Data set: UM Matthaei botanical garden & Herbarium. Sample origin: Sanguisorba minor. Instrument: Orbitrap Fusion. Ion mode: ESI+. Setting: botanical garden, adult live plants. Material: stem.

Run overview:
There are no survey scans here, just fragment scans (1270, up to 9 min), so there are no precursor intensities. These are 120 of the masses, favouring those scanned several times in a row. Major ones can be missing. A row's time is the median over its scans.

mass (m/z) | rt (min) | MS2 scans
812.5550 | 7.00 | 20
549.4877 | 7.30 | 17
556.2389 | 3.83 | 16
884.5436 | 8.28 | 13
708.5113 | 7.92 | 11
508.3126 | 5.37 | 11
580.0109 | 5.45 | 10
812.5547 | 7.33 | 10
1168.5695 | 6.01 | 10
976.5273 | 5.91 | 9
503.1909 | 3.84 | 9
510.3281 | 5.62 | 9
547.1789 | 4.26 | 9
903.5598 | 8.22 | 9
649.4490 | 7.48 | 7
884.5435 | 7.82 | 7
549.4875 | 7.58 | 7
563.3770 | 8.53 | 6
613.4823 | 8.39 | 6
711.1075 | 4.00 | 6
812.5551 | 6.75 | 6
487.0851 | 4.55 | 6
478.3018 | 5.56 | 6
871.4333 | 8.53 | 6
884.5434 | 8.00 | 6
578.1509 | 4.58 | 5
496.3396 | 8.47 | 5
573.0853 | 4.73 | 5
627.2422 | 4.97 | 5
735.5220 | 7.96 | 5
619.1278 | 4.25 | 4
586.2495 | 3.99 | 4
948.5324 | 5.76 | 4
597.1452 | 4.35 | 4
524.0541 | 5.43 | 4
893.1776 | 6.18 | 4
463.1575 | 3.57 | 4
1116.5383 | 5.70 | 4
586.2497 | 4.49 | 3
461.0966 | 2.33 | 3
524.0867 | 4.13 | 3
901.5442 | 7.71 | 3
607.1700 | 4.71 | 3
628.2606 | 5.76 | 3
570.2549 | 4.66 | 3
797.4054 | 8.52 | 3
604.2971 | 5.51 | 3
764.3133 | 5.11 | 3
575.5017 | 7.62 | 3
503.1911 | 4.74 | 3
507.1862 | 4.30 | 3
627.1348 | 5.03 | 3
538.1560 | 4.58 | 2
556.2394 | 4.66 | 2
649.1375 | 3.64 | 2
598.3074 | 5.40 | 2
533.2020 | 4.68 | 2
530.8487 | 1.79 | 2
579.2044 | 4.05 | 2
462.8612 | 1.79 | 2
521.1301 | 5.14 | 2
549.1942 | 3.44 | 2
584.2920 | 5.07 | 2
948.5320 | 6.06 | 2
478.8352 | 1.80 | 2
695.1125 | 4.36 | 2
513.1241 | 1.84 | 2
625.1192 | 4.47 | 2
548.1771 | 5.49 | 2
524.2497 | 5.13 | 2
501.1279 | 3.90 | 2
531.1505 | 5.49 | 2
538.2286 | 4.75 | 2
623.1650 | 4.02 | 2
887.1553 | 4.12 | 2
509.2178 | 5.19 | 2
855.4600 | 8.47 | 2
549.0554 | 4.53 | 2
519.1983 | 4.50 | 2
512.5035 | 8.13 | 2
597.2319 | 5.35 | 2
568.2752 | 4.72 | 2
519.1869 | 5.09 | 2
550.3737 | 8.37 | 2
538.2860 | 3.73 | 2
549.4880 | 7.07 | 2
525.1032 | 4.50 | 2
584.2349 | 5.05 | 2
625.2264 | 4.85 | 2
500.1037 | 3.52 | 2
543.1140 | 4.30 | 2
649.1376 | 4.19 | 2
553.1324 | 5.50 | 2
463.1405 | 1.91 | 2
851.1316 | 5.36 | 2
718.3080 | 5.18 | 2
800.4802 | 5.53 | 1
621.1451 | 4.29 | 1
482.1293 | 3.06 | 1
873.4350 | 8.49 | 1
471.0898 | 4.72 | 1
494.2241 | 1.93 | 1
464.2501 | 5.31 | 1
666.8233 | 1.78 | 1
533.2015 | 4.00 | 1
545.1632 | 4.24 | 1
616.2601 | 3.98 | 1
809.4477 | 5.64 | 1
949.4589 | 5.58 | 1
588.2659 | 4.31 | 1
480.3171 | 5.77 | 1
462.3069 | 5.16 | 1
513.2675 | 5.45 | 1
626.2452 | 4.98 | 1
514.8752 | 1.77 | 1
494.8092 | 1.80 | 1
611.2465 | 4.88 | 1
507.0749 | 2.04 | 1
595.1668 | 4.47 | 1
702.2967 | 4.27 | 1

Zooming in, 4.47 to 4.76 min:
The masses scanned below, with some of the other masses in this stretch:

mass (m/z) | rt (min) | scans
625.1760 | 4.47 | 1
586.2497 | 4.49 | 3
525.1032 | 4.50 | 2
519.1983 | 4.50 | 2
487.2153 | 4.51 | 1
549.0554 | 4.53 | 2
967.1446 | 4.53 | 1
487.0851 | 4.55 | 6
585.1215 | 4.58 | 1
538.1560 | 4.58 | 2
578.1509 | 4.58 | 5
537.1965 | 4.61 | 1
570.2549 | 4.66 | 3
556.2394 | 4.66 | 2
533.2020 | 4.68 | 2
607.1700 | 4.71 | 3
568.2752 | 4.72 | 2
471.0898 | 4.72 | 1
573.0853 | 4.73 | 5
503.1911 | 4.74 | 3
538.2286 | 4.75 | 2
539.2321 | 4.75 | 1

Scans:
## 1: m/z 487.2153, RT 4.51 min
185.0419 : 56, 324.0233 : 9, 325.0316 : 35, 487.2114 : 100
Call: Ion formula probably C21H36NaO11+. This scan alone may not settle the call.
Candidates for C21H36O11 [M+Na]+, with the chance of each: 11% C=CC(C)(CCC=C(C)CO)OC1OC(COC2OCC(O)C(O)C2O)C(O)C(O)C1O; 3% C=CC(C)(CCC=C(C)CO)OC1OC(COC2OCC(O)(CO)C2O)C(O)C(O)C1O; 86% not listed

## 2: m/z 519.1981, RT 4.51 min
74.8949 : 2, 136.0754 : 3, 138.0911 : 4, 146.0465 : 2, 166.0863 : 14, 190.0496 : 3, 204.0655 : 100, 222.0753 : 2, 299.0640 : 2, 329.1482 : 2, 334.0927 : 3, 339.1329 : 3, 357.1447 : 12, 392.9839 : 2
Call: Mass differences fit C6H10O5 to 357.1447. Ranked ion formulas (unconfirmed): C25H31N2O10+, score 0.31. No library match.

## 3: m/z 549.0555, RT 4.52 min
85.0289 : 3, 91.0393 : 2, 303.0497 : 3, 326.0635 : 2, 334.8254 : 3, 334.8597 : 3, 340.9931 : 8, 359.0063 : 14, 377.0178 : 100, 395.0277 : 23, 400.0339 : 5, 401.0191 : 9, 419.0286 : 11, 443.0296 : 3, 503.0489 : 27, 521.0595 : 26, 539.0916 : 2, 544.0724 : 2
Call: Mass differences fit CO to 521.0595, CH2O2 to 503.0489. No confident formula. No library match.

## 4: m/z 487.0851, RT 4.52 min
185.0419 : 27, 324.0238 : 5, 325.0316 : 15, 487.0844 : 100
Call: Mass differences fit C6H10O5 to 325.0316. Tentatively Hyperoside, O=c1c(OC2OC(CO)C(O)C(O)C2O)c(-c2ccc(O)c(O)c2)oc2cc(O)cc(O)c12 or a related isomer (C21H20O12, [M+Na]+). Class: Flavonoids.

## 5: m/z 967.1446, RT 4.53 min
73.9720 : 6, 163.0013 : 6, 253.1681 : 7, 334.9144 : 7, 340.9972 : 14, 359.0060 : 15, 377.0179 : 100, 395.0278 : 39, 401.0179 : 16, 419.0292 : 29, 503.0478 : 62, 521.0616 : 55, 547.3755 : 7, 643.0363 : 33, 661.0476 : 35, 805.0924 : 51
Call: Mass differences fit C6H10O5 to 805.0924, C12H20O10 to 643.0363. No confident formula. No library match.

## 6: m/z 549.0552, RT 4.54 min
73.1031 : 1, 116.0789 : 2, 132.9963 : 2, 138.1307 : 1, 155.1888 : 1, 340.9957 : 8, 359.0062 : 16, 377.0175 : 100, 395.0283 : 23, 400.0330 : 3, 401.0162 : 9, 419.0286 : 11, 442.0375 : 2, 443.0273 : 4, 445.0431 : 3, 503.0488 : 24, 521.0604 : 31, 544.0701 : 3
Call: Mass differences fit CO to 521.0604, CH2O2 to 503.0488. Ranked ion formulas (unconfirmed): C20H21O16S+, score 0.14. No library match.

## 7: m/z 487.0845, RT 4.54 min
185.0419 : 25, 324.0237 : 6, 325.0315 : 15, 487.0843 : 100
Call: Mass differences fit C6H10O5 to 325.0315. Tentatively Hyperoside, O=c1c(OC2OC(CO)C(O)C(O)C2O)c(-c2ccc(O)c(O)c2)oc2cc(O)cc(O)c12 or a related isomer (C21H20O12, [M+Na]+). Class: Flavonoids.

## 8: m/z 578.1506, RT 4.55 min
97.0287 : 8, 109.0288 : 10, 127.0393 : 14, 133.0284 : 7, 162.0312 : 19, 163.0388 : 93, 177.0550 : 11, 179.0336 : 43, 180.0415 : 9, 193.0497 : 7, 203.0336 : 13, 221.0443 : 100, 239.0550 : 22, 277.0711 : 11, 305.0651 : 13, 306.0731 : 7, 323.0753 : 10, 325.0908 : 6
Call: Likely formula C26H24O14 ([M+NH4]+, ion C26H28NO14+).

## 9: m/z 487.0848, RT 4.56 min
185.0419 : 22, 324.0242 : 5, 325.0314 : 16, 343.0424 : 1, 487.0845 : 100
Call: Mass differences fit C6H10O5 to 325.0314. Tentatively Hyperoside, O=c1c(OC2OC(CO)C(O)C(O)C2O)c(-c2ccc(O)c(O)c2)oc2cc(O)cc(O)c12 or a related isomer (C21H20O12, [M+Na]+). Class: Flavonoids.

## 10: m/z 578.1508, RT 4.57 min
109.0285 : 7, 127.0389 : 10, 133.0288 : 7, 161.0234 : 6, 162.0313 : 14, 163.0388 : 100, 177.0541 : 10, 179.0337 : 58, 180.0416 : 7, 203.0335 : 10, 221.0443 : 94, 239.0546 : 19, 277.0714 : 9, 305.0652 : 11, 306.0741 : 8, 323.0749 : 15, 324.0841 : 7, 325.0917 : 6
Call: Likely formula C26H24O14 ([M+NH4]+, ion C26H28NO14+).

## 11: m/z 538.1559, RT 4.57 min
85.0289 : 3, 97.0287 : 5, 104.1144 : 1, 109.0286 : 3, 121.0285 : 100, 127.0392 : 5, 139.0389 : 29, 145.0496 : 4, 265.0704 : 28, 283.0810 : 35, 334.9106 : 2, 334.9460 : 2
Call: Likely formula C24H24O13 ([M+NH4]+, ion C24H28NO13+).

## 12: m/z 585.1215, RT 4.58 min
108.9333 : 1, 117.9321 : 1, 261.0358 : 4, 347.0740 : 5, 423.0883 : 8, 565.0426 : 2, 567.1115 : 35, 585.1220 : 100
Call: Mass differences fit H2O to 567.1115. Ion formula probably C26H26NaO14+.

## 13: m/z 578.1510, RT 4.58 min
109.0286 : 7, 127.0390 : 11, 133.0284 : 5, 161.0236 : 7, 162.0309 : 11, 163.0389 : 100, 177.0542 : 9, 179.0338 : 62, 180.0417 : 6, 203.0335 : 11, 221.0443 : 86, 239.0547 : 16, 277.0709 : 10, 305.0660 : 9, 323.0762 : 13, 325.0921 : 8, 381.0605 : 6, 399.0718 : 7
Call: Likely formula C26H24O14 ([M+NH4]+, ion C26H28NO14+).

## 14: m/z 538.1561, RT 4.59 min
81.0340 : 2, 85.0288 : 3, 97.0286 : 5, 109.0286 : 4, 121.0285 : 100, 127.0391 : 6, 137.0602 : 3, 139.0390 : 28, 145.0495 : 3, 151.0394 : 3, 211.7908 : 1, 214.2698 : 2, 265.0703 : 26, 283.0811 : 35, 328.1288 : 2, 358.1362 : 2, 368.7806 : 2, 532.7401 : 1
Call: Likely formula C24H24O13 ([M+NH4]+, ion C24H28NO13+).

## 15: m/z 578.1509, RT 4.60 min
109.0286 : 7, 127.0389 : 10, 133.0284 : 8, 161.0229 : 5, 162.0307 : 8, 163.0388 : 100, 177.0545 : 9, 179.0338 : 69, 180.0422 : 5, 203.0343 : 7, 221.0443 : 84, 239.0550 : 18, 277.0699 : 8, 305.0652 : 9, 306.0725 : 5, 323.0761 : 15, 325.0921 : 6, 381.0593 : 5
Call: Likely formula C26H24O14 ([M+NH4]+, ion C26H28NO14+).

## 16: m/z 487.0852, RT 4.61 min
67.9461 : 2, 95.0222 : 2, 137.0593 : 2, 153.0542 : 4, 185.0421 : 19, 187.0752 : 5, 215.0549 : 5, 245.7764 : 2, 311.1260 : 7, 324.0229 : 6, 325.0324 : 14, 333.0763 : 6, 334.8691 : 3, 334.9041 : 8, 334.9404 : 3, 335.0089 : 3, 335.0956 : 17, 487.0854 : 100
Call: Mass differences fit C6H10O5 to 325.0324. [M+Na]+ of C21H20O12; probably Hyperoside, O=c1c(OC2OC(CO)C(O)C(O)C2O)c(-c2ccc(O)c(O)c2)oc2cc(O)cc(O)c12 or a near isomer. Class: Flavonoids.
Candidates for C21H20O12 [M+Na]+, with the chance of each: 16% Hyperoside, O=c1c(OC2OC(CO)C(O)C(O)C2O)c(-c2ccc(O)c(O)c2)oc2cc(O)cc(O)c12; 8% Isoquercitroside, O=c1c(OC2OC(C(O)CO)C(O)C2O)c(-c2ccc(O)c(O)c2)oc2cc(O)cc(O)c12; 76% not listed

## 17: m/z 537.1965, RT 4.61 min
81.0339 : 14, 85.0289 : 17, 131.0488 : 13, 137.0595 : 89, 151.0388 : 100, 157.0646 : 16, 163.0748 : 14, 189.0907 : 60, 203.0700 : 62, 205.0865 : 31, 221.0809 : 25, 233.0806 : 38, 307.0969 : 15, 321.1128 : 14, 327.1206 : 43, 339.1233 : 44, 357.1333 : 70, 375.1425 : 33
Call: Likely formula C26H32O12 ([M+H]+, ion C26H33O12+). Class: Lignan glycosides.
Candidates for C26H32O12 [M+H]+, with the chance of each: 22% 1-Hydroxypinoresinol 1-O-glucoside, COc1cc(C2OCC3(OC4OC(CO)C(O)C(O)C4O)C(c4ccc(O)c(OC)c4)OCC23)ccc1O; 7% COc1cc(C2OCC(C(=O)c3ccc(OC4OC(CO)C(O)C(O)C4O)c(OC)c3)C2CO)ccc1O; 71% not listed

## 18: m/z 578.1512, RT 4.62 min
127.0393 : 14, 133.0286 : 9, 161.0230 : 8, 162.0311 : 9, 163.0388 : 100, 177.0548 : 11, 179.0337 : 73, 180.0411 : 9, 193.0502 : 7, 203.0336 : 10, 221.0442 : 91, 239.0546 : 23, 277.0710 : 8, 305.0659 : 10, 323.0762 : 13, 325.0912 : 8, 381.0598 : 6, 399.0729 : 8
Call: Likely formula C26H24O14 ([M+NH4]+, ion C26H28NO14+).

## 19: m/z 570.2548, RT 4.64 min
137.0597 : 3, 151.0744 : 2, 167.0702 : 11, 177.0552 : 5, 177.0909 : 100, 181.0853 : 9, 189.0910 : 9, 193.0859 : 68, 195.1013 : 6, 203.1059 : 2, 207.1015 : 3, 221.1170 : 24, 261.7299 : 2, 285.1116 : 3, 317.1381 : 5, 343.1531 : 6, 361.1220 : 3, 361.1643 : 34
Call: Tentatively COc1cc(C2Oc3c(OC)cc(CCCO)cc3C2COC2OC(CO)C(O)C(O)C2O)cc(OC)c1O or a related isomer (C27H36O12, [M+NH4]+). Class: 2-arylbenzofuran flavonoids.
Candidates for C27H36O12 [M+NH4]+, with the chance of each: 25% COc1cc(C2Oc3c(OC)cc(CCCO)cc3C2COC2OC(CO)C(O)C(O)C2O)cc(OC)c1O; 75% not listed

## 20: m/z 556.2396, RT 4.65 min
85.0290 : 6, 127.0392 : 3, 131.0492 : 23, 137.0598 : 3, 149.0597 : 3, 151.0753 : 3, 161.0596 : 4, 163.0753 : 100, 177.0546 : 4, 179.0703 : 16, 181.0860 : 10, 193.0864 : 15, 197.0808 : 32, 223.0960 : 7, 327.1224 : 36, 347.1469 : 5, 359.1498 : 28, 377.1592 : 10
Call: Likely formula C26H34O12 ([M+NH4]+, ion C26H38NO12+). Class: Lignan glycosides.

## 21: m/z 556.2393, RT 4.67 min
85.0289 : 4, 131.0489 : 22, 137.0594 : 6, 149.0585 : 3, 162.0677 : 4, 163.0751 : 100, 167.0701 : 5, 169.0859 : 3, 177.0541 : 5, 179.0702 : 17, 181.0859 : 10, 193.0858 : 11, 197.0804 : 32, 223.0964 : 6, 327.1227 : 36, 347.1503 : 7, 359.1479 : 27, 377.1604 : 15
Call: Likely formula C26H34O12 ([M+NH4]+, ion C26H38NO12+). Class: Lignan glycosides.

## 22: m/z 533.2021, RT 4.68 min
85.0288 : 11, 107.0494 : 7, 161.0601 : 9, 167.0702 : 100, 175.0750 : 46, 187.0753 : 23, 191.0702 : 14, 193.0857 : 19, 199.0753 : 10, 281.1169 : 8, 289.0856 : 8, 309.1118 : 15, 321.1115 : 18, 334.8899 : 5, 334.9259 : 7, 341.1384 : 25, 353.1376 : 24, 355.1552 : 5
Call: Mass differences fit C6H12O6 to 353.1376. Tentatively COc1cc(C2Oc3c(OC)cc(C=CCO)cc3C2COC2OC(CO)C(O)C(O)C2O)cc(OC)c1O or a related isomer (C27H34O12, [M+H-H2O]+). Class: 2-arylbenzofuran flavonoids.

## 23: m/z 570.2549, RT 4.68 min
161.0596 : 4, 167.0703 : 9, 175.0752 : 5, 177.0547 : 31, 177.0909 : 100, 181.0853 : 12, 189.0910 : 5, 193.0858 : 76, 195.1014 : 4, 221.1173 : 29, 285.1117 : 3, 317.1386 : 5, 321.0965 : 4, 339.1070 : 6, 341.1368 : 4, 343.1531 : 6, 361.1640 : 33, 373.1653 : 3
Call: Tentatively COc1cc(C2Oc3c(OC)cc(CCCO)cc3C2COC2OC(CO)C(O)C(O)C2O)cc(OC)c1O or a related isomer (C27H36O12, [M+NH4]+). Class: 2-arylbenzofuran flavonoids.
Candidates for C27H36O12 [M+NH4]+, with the chance of each: 25% COc1cc(C2Oc3c(OC)cc(CCCO)cc3C2COC2OC(CO)C(O)C(O)C2O)cc(OC)c1O; 75% not listed

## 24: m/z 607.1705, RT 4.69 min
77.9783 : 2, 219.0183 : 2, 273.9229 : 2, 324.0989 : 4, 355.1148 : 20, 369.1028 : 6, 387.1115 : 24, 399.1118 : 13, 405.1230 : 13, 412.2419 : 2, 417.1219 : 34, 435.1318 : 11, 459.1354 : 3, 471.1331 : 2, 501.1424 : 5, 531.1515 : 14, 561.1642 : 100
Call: Mass differences fit CH2O2 to 561.1642. Ranked ion formulas (unconfirmed): C34H27N2O9+, score 0.33. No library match.

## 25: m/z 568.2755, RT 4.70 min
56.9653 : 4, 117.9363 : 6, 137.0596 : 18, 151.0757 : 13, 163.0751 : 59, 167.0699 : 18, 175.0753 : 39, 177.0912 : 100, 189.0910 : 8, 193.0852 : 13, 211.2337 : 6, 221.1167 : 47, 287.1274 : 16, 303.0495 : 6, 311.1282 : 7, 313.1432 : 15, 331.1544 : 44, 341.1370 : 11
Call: Ion formula probably C28H42NO11+.

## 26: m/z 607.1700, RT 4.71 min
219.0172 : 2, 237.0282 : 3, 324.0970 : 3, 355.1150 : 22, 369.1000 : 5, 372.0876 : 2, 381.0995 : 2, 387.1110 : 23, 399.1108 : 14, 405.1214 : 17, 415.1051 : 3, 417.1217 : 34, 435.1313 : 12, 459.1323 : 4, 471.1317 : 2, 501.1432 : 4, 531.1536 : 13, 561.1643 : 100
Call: Mass differences fit CH2O2 to 561.1643. Ranked ion formulas (unconfirmed): C34H27N2O9+, score 0.13. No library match.

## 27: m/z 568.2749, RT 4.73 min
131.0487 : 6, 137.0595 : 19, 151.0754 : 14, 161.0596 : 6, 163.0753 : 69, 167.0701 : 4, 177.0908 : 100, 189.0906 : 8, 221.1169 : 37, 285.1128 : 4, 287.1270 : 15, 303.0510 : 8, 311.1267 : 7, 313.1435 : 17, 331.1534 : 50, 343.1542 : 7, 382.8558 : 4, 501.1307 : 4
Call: Ion formula probably C28H42NO11+.

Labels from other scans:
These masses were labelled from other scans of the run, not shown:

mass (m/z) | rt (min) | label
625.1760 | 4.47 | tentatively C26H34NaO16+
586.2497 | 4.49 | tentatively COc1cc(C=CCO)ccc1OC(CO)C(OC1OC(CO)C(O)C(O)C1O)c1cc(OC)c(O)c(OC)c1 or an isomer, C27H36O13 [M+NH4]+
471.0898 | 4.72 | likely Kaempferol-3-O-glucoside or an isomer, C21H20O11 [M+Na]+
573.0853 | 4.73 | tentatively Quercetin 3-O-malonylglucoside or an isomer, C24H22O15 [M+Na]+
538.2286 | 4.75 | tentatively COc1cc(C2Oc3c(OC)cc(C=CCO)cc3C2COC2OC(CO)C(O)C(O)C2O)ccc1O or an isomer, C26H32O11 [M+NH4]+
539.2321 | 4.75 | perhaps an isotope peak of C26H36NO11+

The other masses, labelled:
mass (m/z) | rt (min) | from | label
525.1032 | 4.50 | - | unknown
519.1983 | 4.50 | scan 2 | unknown
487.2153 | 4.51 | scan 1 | tentatively C21H36NaO11+
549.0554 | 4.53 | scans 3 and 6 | unknown
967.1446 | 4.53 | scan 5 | unknown
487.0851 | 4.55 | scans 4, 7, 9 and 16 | likely Hyperoside or an isomer, C21H20O12 [M+Na]+
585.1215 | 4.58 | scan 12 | tentatively C26H26NaO14+
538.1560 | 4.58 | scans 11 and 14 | probably C24H24O13 [M+NH4]+
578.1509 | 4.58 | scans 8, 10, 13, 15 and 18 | probably C26H24O14 [M+NH4]+
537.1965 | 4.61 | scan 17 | probably C26H32O12 [M+H]+
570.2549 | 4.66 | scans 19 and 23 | tentatively COc1cc(C2Oc3c(OC)cc(CCCO)cc3C2COC2OC(CO)C(O)C(O)C2O)cc(OC)c1O or an isomer, C27H36O12 [M+NH4]+
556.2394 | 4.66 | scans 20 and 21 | probably C26H34O12 [M+NH4]+
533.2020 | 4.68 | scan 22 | tentatively COc1cc(C2Oc3c(OC)cc(C=CCO)cc3C2COC2OC(CO)C(O)C(O)C2O)cc(OC)c1O or an isomer, C27H34O12 [M+H-H2O]+
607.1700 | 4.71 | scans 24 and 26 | unknown
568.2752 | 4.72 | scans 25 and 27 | tentatively C28H42NO11+
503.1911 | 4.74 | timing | probably [M+H-H2O]+ of the molecule that gives 538.2286 (C26H32O11)

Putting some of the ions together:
- At 4.75 min, 2 masses probably come from one molecule, tentatively COc1cc(C2Oc3c(OC)cc(C=CCO)cc3C2COC2OC(CO)C(O)C(O)C2O)ccc1O or an isomer (C26H32O11): 538.2286 [M+NH4]+ and 503.1911 [M+H-H2O]+.